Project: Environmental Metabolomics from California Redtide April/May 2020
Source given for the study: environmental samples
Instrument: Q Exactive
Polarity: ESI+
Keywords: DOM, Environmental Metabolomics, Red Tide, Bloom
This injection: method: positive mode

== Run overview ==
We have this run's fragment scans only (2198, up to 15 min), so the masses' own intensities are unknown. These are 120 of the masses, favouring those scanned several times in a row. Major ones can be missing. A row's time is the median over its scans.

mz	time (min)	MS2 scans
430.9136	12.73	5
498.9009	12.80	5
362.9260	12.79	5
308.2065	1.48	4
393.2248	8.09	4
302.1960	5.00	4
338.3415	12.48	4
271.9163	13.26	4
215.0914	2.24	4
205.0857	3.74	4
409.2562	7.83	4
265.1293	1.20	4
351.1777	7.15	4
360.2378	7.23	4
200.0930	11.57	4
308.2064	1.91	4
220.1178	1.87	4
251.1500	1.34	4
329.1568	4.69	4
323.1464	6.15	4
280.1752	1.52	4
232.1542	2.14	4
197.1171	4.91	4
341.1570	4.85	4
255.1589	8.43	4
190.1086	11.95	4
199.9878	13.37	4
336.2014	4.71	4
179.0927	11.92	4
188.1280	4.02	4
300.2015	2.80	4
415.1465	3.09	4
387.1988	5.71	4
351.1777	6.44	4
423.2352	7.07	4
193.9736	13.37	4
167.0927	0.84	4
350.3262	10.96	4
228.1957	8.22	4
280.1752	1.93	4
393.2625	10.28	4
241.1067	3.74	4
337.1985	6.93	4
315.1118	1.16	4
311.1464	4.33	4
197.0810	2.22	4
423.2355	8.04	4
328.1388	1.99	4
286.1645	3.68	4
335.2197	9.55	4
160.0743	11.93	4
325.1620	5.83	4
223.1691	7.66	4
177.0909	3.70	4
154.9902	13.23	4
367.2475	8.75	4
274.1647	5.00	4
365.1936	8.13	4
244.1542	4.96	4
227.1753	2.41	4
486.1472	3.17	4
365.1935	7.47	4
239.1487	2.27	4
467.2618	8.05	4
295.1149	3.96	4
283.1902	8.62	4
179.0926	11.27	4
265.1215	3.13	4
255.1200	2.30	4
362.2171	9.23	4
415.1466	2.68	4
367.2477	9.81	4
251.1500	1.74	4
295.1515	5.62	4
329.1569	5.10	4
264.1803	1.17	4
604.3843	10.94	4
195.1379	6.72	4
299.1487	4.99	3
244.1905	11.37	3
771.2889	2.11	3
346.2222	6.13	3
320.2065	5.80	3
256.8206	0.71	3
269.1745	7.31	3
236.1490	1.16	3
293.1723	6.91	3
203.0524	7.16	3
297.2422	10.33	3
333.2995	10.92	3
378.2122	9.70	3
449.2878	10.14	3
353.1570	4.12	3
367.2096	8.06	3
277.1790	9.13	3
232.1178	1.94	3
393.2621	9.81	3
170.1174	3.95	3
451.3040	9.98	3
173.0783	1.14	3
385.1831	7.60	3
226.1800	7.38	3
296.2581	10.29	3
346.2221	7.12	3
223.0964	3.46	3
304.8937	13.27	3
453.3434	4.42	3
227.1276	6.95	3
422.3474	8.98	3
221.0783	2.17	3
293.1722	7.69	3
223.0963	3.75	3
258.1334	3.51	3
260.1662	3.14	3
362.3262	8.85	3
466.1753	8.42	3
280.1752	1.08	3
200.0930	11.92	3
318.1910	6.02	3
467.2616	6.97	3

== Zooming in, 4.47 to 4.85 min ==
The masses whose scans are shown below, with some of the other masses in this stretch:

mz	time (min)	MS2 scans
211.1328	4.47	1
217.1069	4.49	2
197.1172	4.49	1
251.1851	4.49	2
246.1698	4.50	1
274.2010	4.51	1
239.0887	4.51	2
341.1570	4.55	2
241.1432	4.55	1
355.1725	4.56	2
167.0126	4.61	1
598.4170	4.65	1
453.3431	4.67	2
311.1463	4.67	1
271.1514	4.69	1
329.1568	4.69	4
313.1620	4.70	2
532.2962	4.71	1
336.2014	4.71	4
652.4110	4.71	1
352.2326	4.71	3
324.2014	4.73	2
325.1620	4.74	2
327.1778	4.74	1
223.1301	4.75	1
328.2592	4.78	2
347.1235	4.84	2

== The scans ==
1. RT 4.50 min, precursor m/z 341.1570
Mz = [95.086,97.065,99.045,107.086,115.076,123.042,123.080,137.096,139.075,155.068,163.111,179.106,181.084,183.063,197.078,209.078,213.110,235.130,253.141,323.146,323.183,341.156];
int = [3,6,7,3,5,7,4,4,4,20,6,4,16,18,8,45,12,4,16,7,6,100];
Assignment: Ion formula probably C15H26NaO7+.

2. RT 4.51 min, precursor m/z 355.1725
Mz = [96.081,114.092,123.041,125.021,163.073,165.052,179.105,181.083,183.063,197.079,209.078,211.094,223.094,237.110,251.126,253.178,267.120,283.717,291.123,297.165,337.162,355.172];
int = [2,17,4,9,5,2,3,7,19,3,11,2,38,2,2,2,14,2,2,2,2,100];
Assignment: Likely formula C16H28O7 ([M+Na]+, ion C16H28NaO7+).

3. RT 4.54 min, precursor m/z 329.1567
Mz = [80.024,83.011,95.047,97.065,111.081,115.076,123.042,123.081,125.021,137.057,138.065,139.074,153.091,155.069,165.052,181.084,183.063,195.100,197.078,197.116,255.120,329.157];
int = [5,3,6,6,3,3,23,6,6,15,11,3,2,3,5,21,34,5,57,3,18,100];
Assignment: Likely formula C14H26O7 ([M+Na]+, ion C14H26NaO7+).

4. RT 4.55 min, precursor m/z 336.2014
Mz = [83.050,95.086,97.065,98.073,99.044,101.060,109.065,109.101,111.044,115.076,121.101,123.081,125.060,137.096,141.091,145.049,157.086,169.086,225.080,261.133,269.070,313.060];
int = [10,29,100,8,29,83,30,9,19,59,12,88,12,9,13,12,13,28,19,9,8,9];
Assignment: The ion is C15H30NO7+.

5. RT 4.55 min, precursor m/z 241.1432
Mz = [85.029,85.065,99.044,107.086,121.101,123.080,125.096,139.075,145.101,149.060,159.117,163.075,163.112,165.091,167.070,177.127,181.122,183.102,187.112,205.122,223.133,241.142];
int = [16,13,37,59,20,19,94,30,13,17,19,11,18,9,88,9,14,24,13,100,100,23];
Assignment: Likely formula C13H20O4 ([M+H]+, ion C13H21O4+).

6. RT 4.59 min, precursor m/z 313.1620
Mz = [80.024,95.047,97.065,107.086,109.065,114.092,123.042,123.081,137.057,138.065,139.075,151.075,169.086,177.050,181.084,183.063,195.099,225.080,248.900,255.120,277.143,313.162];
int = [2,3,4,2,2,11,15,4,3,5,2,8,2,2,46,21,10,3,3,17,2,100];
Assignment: Likely formula C14H26O6 ([M+Na]+, ion C14H26NaO6+).

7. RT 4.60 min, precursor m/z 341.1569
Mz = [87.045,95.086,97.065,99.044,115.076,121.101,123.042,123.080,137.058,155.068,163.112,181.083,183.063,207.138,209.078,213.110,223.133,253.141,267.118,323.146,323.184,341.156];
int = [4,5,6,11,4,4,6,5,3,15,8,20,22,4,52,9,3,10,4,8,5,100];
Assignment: Losses from the precursor: H2O to 323.146. Ion formula probably C15H26NaO7+.

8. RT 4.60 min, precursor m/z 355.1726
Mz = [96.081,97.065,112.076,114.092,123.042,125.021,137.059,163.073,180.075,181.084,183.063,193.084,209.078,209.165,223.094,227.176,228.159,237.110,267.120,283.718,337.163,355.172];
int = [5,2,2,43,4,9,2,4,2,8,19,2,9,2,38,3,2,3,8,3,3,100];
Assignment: Likely formula C16H28O7 ([M+Na]+, ion C16H28NaO7+).

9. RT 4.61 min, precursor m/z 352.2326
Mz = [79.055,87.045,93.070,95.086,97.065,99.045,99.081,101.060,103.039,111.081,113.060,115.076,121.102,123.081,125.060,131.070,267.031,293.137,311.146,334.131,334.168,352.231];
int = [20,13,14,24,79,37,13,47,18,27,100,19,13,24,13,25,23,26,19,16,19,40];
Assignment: Likely formula C16H30O7 ([M+NH4]+, ion C16H34NO7+).

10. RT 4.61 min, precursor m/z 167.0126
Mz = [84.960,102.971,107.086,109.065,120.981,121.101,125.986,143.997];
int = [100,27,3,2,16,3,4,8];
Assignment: Likely inorganic or metal-containing ion.

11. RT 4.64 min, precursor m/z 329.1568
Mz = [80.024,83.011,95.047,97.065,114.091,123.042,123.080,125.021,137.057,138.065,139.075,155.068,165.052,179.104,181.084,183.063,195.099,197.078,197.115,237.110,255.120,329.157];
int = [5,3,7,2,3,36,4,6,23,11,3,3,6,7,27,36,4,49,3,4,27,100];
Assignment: Likely formula C14H26O7 ([M+Na]+, ion C14H26NaO7+).

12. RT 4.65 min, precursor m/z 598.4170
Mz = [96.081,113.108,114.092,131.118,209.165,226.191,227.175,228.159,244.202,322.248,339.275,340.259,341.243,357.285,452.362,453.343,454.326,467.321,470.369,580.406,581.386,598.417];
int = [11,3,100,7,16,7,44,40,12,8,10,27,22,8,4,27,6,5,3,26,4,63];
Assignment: Likely formula C30H55N5O7 ([M+H]+, ion C30H56N5O7+).
Candidates for C30H55N5O7 [M+H]+, with the chance of each:
- NC(=O)CCCCCNC(=O)CCCCCNC(=O)CCCCCNC(=O)CCCCCNC(=O)CCCCC(=O)O (in silico): 10%
- none of these: 90%

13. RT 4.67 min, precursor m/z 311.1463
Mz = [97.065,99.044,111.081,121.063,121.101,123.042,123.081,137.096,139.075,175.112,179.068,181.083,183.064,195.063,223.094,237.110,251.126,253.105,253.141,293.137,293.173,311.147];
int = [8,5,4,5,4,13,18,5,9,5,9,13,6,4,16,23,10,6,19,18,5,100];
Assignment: Losses from the precursor: H2O to 293.137, C2H4O2 to 251.126. Likely formula C14H24O6 ([M+Na]+, ion C14H24NaO6+).

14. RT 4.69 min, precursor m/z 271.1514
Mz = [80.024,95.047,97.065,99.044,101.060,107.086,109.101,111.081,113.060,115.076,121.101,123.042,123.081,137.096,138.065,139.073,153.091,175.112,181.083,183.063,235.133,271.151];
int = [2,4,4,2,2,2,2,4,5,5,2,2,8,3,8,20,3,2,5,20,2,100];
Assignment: Small ions: 115.076 C6H11O2+, 109.101 C8H13+, 107.086 C8H11+, 101.060 C5H9O2+. Tentative formulas, best first: C12H24NaO5+ 0.30.

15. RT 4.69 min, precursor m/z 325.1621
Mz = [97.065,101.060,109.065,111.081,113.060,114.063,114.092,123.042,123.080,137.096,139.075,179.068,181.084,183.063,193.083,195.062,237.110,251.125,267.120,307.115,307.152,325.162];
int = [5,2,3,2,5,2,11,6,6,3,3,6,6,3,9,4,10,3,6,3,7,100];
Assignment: Losses from the precursor: H2O to 307.152. Likely formula C15H26O6 ([M+Na]+, ion C15H26NaO6+).

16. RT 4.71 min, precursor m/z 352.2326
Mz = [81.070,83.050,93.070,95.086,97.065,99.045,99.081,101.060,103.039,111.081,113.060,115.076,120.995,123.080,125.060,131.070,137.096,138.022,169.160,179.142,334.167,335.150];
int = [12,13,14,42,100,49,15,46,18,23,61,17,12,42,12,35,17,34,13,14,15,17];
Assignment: Likely formula C16H30O7 ([M+NH4]+, ion C16H34NO7+). A better scan would help confirm this.

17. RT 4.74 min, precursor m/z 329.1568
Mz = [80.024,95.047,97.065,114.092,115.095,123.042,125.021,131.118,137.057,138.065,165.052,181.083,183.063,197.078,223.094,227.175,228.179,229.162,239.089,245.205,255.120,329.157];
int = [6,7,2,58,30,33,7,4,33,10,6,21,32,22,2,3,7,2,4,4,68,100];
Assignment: Ion formula probably C14H26NaO7+. Another ion of the same compound would help confirm this.

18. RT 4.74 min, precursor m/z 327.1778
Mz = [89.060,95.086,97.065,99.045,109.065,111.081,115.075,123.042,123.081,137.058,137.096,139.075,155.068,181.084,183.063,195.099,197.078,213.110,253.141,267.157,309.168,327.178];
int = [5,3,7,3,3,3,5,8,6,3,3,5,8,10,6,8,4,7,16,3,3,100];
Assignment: Losses from the precursor: H2O to 309.168, C2H4O2 to 267.157. Ion formula probably C15H28NaO6+. The call may need more than this one scan.

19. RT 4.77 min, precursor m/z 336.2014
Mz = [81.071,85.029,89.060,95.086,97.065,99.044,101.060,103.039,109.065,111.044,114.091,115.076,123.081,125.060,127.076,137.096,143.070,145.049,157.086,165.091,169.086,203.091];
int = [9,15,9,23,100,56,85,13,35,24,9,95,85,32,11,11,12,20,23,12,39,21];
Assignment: Likely formula C15H26O7 ([M+NH4]+, ion C15H30NO7+).

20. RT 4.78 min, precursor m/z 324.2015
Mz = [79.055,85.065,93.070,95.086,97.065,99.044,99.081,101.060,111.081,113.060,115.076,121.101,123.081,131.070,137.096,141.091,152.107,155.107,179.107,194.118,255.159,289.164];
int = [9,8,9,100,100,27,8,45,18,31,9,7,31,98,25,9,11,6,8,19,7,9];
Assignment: This mass peaks at the same time as that of scan 3, and the two masses fit one molecule, C14H26O7, as [M+Na]+ there and [M+NH4]+ here. The ion is then C14H30NO7+.

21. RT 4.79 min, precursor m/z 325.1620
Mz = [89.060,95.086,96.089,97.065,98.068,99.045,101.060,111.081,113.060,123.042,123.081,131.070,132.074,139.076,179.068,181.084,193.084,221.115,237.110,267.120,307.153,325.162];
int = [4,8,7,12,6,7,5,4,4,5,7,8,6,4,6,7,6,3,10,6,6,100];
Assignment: Losses from the precursor: H2O to 307.153. Ion formula probably C15H26NaO6+.

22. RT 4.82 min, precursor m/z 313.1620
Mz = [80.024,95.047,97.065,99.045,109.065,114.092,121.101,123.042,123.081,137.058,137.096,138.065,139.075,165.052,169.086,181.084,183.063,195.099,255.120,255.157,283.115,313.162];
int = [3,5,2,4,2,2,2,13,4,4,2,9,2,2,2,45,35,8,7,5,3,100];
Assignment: Likely formula C14H26O6 ([M+Na]+, ion C14H26NaO6+).

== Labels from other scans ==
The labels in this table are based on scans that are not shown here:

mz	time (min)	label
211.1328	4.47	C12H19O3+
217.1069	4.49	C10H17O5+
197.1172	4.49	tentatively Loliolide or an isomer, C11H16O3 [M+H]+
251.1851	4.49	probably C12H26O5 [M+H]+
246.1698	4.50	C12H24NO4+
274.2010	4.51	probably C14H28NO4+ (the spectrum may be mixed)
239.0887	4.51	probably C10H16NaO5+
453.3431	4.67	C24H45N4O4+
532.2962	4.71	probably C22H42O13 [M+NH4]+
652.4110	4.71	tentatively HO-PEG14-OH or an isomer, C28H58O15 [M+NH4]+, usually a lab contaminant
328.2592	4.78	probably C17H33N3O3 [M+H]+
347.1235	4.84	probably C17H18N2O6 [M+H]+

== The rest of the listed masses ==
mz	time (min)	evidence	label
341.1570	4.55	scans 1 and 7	tentatively C15H26NaO7+
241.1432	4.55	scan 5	probably C13H20O4 [M+H]+
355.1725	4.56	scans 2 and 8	probably C16H28O7 [M+Na]+
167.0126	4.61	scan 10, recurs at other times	probably an inorganic or metal-containing ion (perhaps background, or a peak's tail)
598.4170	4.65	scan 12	probably C30H55N5O7 [M+H]+
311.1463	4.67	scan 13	probably C14H24O6 [M+Na]+
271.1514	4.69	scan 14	not assigned
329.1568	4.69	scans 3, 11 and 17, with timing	probably [M+Na]+ of the molecule that gives 324.2014 (C14H26O7)
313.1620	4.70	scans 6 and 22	probably C14H26O6 [M+Na]+
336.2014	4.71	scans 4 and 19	probably C15H26O7 [M+NH4]+
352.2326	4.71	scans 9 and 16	probably C16H30O7 [M+NH4]+
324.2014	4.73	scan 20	probably C14H26O7 [M+NH4]+
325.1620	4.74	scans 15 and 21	probably C15H26O6 [M+Na]+
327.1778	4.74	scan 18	tentatively C15H28NaO6+
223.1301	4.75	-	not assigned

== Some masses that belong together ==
- At 4.73 min, 2 masses probably come from one molecule, C14H26O7: 324.2014 [M+NH4]+ and 329.1568 [M+Na]+.